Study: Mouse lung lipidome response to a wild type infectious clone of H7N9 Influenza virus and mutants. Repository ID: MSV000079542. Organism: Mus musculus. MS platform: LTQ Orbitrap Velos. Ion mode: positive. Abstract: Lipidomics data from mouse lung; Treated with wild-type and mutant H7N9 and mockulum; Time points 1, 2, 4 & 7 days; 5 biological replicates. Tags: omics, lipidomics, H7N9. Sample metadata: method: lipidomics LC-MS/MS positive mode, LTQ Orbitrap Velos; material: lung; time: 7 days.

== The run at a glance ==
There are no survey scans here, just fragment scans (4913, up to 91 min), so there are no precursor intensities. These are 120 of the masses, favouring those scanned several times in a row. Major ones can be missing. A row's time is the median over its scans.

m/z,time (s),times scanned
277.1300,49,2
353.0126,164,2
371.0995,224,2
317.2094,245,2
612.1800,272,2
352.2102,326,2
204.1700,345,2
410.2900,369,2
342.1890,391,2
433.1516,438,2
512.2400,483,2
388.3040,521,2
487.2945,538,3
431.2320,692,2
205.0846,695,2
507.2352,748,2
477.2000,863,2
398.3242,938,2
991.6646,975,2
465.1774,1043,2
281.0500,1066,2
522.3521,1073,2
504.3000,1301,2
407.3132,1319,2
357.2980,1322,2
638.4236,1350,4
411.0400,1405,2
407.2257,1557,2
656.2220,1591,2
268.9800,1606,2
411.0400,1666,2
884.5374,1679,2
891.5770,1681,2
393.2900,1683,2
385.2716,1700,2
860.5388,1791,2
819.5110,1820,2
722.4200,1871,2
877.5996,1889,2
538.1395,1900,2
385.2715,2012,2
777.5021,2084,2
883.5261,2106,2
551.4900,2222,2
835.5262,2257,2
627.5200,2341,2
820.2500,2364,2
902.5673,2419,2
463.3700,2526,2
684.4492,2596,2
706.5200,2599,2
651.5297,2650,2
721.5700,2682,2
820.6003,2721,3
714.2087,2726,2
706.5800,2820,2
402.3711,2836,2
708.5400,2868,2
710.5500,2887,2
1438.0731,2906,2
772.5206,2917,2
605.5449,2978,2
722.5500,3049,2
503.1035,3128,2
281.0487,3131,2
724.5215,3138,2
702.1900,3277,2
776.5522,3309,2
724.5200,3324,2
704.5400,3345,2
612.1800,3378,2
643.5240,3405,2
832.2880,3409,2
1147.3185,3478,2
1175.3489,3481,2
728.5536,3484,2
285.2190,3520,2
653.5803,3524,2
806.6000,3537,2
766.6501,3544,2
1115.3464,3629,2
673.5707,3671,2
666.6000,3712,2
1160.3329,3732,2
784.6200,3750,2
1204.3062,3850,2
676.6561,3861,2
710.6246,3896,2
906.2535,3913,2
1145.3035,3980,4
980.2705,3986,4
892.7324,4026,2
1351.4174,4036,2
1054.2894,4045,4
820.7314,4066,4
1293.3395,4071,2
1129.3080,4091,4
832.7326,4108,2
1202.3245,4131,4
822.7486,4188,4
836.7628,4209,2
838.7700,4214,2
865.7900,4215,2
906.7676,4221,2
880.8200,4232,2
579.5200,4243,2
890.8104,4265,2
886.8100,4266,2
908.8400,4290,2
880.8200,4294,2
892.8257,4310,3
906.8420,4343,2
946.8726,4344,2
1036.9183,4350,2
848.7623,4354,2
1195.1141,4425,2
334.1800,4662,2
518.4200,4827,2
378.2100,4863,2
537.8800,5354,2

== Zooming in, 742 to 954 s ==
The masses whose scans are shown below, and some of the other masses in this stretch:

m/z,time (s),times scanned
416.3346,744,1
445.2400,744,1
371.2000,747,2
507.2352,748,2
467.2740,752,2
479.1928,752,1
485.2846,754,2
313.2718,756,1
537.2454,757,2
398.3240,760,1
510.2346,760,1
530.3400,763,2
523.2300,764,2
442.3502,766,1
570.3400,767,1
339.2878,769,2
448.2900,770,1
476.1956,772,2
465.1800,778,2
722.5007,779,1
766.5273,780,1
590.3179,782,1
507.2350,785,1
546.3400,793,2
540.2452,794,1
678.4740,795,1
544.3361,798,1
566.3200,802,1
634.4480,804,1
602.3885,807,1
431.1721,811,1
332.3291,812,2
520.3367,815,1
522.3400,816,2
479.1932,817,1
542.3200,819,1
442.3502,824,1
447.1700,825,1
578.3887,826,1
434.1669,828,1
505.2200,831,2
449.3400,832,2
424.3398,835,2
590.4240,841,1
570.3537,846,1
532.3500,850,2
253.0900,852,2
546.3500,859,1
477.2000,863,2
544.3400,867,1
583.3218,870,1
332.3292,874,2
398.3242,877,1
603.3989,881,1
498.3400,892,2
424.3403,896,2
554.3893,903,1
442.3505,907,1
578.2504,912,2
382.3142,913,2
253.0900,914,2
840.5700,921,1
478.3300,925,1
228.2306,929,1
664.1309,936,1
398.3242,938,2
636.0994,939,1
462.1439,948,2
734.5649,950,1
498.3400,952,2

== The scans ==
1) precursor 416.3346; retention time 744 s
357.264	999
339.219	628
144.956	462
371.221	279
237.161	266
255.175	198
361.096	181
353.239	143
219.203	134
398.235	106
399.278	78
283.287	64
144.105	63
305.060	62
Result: Best ion formula, uncertain: C23H46NO5+. This scan alone may not settle the call.

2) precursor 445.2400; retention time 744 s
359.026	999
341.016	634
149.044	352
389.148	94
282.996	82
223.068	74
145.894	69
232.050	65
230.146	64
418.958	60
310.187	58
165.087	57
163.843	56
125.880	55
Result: Reads as siloxane background ion.

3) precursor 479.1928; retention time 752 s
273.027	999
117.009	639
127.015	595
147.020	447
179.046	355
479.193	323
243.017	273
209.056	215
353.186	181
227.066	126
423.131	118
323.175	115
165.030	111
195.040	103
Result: Likely formula C21H36O8P2 ([M+H]+, ion C21H37O8P2+).
Chance of each structure for C21H36O8P2 [M+H]+:
- COP(=O)(OC)OCC1(CO)COP(Oc2ccc(C(C)(C)C)cc2C(C)(C)C)OC1 (in silico) (13%)
- other (87%)
Peak assignments:
- m/z 127.015 C2H8O4P+
- m/z 147.020 C5H8O3P+
- m/z 165.030 C5H10O4P+
- m/z 179.046 C6H12O4P+
- m/z 195.040 C6H12O5P+
- m/z 209.056 C7H14O5P+
- m/z 243.017 C6H13O6P2+
- m/z 273.027 C7H15O7P2+
- m/z 323.175 C18H28O3P+
- m/z 353.186 C19H30O4P+
- m/z 423.131 C17H29O8P2+ (loss of C4H8)
- m/z 479.193 C21H37O8P2+ (precursor)

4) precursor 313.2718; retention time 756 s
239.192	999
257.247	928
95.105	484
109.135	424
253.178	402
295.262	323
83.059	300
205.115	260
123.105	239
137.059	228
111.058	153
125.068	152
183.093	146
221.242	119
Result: Best ion formula, uncertain: C19H37O3+. Much of the strong signal is not assigned to this ion.

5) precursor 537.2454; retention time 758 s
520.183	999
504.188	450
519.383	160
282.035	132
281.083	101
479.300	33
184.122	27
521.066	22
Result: Reads as siloxane background ion. This scan alone may not settle the call.

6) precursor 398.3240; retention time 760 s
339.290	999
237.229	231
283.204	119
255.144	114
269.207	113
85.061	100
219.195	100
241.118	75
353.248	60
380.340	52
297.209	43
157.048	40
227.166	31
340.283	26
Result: Composition C23H44NO4+; not identified further. This scan alone may not settle the call.

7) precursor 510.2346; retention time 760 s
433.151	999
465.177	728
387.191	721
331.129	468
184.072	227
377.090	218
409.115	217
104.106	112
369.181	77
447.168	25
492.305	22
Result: Mass differences fit C2H7N to 465.177. Fragments with one fitting formula: 104.106 C5H14NO+.

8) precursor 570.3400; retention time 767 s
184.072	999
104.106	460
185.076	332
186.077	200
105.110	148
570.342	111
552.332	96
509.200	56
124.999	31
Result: A weak lead: LPC 22:6, C30H50NO7P, [M+H]+. What was isolated is the M+2 isotope of that ion.

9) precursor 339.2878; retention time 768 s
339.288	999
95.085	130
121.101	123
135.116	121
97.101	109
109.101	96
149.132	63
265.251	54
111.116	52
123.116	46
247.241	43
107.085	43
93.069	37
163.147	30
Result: Likely formula C21H40O4 ([M+H-H2O]+, ion C21H39O3+).
Peak assignments:
- m/z 93.069 C7H9+
- m/z 95.085 C7H11+
- m/z 97.101 C7H13+
- m/z 107.085 C8H11+
- m/z 109.101 C8H13+
- m/z 111.116 C8H15+
- m/z 121.101 C9H13+
- m/z 123.116 C9H15+
- m/z 135.116 C10H15+
- m/z 149.132 C11H17+
- m/z 163.147 C12H19+
- m/z 247.241 C18H31+ (loss of C3H8O3)
- m/z 265.251 C18H33O+ (loss of C3H6O2)
- m/z 339.288 C21H39O3+ (precursor)

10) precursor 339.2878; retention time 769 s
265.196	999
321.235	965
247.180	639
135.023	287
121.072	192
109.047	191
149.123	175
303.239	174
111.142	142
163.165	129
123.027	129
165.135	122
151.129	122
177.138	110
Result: Composition C21H39O3+; not identified further. This scan alone may not settle the call. Much of the strong signal is not assigned to this ion.

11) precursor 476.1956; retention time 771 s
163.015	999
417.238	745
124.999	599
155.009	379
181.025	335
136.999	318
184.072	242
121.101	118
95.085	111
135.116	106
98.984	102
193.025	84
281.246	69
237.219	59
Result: Fragments with one fitting formula: 135.116 C10H15+, 121.101 C9H13+, 95.085 C7H11+.

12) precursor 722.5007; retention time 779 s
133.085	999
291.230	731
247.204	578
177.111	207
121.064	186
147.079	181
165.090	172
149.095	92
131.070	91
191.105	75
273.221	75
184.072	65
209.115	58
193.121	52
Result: [M+NH4]+ of C37H68O12; a weak lead is CCCCCCCCCc1ccc(OCCOCCOCCOCCOCCOCCOCCOCCOCCOCCOCCO)cc1 or something close to it. Likely class: Phenol ethers.
Chance of each structure for C37H68O12 [M+NH4]+:
- CCCCCCCCCc1ccc(OCCOCCOCCOCCOCCOCCOCCOCCOCCOCCOCCO)cc1 (28%)
- CCCCCCC(C)(C)c1ccc(OCCOCCOCCOCCOCCOCCOCCOCCOCCOCCOCCO)cc1 (5%)
- CCC(C)CCC(CC)c1ccc(OCCOCCOCCOCCOCCOCCOCCOCCOCCOCCOCCO)cc1 (5%)
- CCCCCC(C)(CC)c1ccc(OCCOCCOCCOCCOCCOCCOCCOCCOCCOCCOCCO)cc1 (4%)
- other (58%)
Peak assignments:
- m/z 121.064 C8H9O+
- m/z 131.070 C6H11O3+
- m/z 133.085 C6H13O3+
- m/z 147.079 C10H11O+
- m/z 149.095 C10H13O+
- m/z 165.090 C10H13O2+
- m/z 177.111 C8H17O4+
- m/z 191.105 C12H15O2+
- m/z 193.121 C12H17O2+
- m/z 209.115 C12H17O3+
- m/z 247.204 C17H27O+
- m/z 273.221 C19H29O+
- m/z 291.230 C19H31O2+

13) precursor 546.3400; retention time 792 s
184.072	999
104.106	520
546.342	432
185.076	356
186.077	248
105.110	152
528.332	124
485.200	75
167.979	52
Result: Mass differences fit H2O to 528.332. Fragments with one fitting formula: 104.106 C5H14NO+. Commonly read as 104.106 (choline), though other structures fit.

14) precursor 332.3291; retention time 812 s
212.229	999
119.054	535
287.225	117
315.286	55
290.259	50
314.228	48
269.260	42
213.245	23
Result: Composition C23H42N+; not identified further. This scan alone may not settle the call. Much of the strong signal is not assigned to this ion.

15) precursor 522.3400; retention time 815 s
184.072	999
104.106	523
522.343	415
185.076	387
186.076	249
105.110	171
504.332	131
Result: Mass differences fit H2O to 504.332. Fragments with one fitting formula: 104.106 C5H14NO+. Commonly read as 104.106 (choline), though other structures fit.

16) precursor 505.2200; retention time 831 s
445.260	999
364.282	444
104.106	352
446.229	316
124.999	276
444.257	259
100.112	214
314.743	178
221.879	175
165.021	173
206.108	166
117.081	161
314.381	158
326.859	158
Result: Fragments with one fitting formula: 104.106 C5H14NO+, 100.112 C6H14N+. Commonly read as 104.106 (choline), though other structures fit.

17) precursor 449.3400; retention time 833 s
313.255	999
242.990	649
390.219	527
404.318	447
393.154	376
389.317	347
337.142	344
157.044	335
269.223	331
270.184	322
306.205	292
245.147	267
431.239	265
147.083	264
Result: Mass differences fit CH3NO to 404.318.

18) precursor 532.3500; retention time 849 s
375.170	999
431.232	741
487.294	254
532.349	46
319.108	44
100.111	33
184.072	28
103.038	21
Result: Mass differences fit C2H7N to 487.294. Candidate ion formulas, none certain: C31H51NO4P+, score 0.20.

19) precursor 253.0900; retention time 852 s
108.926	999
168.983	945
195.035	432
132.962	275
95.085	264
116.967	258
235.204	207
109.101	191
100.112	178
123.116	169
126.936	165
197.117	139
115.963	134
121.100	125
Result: Fragments with one fitting formula: 123.116 C9H15+, 121.100 C9H13+, 109.101 C8H13+, 95.085 C7H11+.

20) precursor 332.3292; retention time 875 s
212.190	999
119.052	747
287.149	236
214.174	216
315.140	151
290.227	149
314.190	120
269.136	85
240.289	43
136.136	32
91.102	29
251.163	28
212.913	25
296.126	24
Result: Composition C23H42N+; not identified further. This scan alone may not settle the call. Much of the strong signal is not assigned to this ion.

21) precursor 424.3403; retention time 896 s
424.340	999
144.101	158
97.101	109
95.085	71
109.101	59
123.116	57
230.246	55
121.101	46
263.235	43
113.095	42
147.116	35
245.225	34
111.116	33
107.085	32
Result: Best ion formula, uncertain: C25H46NO4+. This scan alone may not settle the call.
Peak assignments:
- m/z 95.085 C7H11+
- m/z 97.101 C7H13+
- m/z 107.085 C8H11+
- m/z 109.101 C8H13+
- m/z 111.116 C8H15+
- m/z 113.095 C7H13O+
- m/z 121.101 C9H13+
- m/z 123.116 C9H15+
- m/z 147.116 C11H15+
- m/z 230.246 C14H32NO+
- m/z 245.225 C18H29+
- m/z 263.235 C18H31O+
- m/z 424.340 C25H46NO4+ (precursor)

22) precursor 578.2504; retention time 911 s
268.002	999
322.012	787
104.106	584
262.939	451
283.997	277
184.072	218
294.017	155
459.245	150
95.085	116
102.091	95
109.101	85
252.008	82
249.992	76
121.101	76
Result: Fragments with one fitting formula: 121.101 C9H13+, 109.101 C8H13+, 104.106 C5H14NO+, 95.085 C7H11+. Commonly read as 104.106 (choline), though other structures fit.

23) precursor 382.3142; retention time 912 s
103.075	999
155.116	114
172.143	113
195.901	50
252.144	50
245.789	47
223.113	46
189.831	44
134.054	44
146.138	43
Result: Fragments with one fitting formula: 172.143 C8H18N3O+, 103.075 C5H11O2+. Candidate ion formulas, none certain: C20H40N5O2+, score 0.09.

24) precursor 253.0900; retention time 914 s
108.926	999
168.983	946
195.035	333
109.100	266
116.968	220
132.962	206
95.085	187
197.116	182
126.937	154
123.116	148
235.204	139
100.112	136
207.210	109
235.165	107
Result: Fragments with one fitting formula: 123.116 C9H15+, 109.100 C8H13+, 95.085 C7H11+.

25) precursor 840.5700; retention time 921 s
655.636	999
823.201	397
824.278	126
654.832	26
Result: Best ion formula, uncertain: C46H83NO10P+.
Peak assignments:
- m/z 655.636 C45H83O2+

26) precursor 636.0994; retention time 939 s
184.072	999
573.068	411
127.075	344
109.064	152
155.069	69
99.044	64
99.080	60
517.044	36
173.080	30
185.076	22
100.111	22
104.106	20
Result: Fragments with one fitting formula: 99.080 C6H11O+, 99.044 C5H7O2+.

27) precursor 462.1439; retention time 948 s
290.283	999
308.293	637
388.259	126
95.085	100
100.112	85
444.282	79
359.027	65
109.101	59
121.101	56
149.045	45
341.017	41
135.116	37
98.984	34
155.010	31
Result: Reads as siloxane background ion. This scan alone may not settle the call.

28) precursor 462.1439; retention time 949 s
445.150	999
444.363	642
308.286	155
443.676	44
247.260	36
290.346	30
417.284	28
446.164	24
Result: Reads as siloxane background ion. This scan alone may not settle the call.

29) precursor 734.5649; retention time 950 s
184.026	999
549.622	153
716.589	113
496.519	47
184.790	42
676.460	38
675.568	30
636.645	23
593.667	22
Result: Best ion formula, uncertain: C40H81NO8P+. This scan alone may not settle the call. Much of the strong signal is not assigned to this ion.

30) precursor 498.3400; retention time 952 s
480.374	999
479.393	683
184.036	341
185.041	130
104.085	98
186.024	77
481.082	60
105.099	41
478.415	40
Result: Best ion formula, uncertain: C27H48NO7+. This scan alone may not settle the call. Much of the strong signal is not assigned to this ion.

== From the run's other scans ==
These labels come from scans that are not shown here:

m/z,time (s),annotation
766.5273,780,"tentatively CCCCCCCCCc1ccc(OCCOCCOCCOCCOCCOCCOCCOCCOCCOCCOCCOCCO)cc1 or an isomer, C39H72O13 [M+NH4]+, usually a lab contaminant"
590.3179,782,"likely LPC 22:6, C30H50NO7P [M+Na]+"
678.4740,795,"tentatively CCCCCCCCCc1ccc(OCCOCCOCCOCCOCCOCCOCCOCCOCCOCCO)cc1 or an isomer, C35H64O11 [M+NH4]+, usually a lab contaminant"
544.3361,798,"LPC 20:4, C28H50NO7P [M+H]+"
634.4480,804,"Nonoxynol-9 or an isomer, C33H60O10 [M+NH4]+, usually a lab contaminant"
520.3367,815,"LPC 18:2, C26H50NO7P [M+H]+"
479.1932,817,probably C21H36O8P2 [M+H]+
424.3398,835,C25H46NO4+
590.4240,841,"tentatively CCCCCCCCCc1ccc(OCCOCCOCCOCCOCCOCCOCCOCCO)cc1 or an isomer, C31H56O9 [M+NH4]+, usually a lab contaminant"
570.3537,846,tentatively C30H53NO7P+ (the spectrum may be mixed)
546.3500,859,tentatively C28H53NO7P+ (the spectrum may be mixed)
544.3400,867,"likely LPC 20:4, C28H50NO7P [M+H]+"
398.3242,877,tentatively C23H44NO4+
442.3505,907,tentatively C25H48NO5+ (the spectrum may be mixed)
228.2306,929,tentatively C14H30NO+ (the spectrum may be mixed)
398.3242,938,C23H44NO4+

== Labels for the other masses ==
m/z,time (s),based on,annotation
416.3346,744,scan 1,tentatively C23H46NO5+
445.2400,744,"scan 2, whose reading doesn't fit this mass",unknown
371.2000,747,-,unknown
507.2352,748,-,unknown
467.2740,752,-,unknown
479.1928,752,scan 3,probably C21H36O8P2 [M+H]+
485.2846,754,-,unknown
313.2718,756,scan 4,tentatively C19H37O3+ (the spectrum may be mixed)
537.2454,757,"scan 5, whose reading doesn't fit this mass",unknown
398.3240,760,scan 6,probably C23H44NO4+
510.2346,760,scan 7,unknown
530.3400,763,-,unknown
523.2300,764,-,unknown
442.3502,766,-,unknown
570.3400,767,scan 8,perhaps an isotope peak of C30H51NO7P+
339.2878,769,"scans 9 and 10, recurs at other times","probably C21H40O4 [M+H-H2O]+ (perhaps background, or a peak's tail)"
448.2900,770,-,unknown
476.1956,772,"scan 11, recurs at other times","unknown (perhaps background, or a peak's tail)"
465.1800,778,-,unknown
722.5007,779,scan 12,"tentatively CCCCCCCCCc1ccc(OCCOCCOCCOCCOCCOCCOCCOCCOCCOCCOCCO)cc1 or an isomer, C37H68O12 [M+NH4]+, usually a lab contaminant"
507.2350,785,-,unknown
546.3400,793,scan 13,unknown
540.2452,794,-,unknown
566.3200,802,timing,probably [M+Na]+ of the molecule that gives 544.3361 (LPC 20:4)
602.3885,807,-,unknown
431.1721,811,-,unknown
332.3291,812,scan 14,probably C23H42N+ (the spectrum may be mixed)
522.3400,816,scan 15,unknown
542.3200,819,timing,probably [M+Na]+ of the molecule that gives 520.3367 (LPC 18:2)
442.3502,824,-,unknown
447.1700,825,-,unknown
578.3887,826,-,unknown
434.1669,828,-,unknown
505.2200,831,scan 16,unknown
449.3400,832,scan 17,unknown
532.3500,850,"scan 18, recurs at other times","unknown (perhaps background, or a peak's tail)"
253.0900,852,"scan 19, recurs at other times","unknown (perhaps background, or a peak's tail)"
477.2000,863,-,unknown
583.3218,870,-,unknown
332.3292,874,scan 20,probably C23H42N+ (the spectrum may be mixed)
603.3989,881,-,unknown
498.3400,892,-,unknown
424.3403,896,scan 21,tentatively C25H46NO4+
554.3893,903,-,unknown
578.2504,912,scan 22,unknown
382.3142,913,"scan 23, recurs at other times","unknown (perhaps background, or a peak's tail)"
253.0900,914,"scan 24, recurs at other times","unknown (perhaps background, or a peak's tail)"
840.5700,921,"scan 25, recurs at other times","tentatively C46H83NO10P+ (perhaps background, or a peak's tail)"
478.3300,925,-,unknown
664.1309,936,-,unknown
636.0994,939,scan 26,unknown
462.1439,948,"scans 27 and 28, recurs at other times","probably a siloxane background ion (perhaps background, or a peak's tail)"
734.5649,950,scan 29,tentatively C40H81NO8P+ (the spectrum may be mixed)
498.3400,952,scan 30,tentatively C27H48NO7+ (the spectrum may be mixed)

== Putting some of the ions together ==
- At 798 s, 2 masses probably come from one molecule, LPC 20:4 (C28H50NO7P): 544.3361 [M+H]+ and 566.3200 [M+Na]+.
- At 815 s, 2 masses probably come from one molecule, LPC 18:2 (C26H50NO7P): 520.3367 [M+H]+ and 542.3200 [M+Na]+.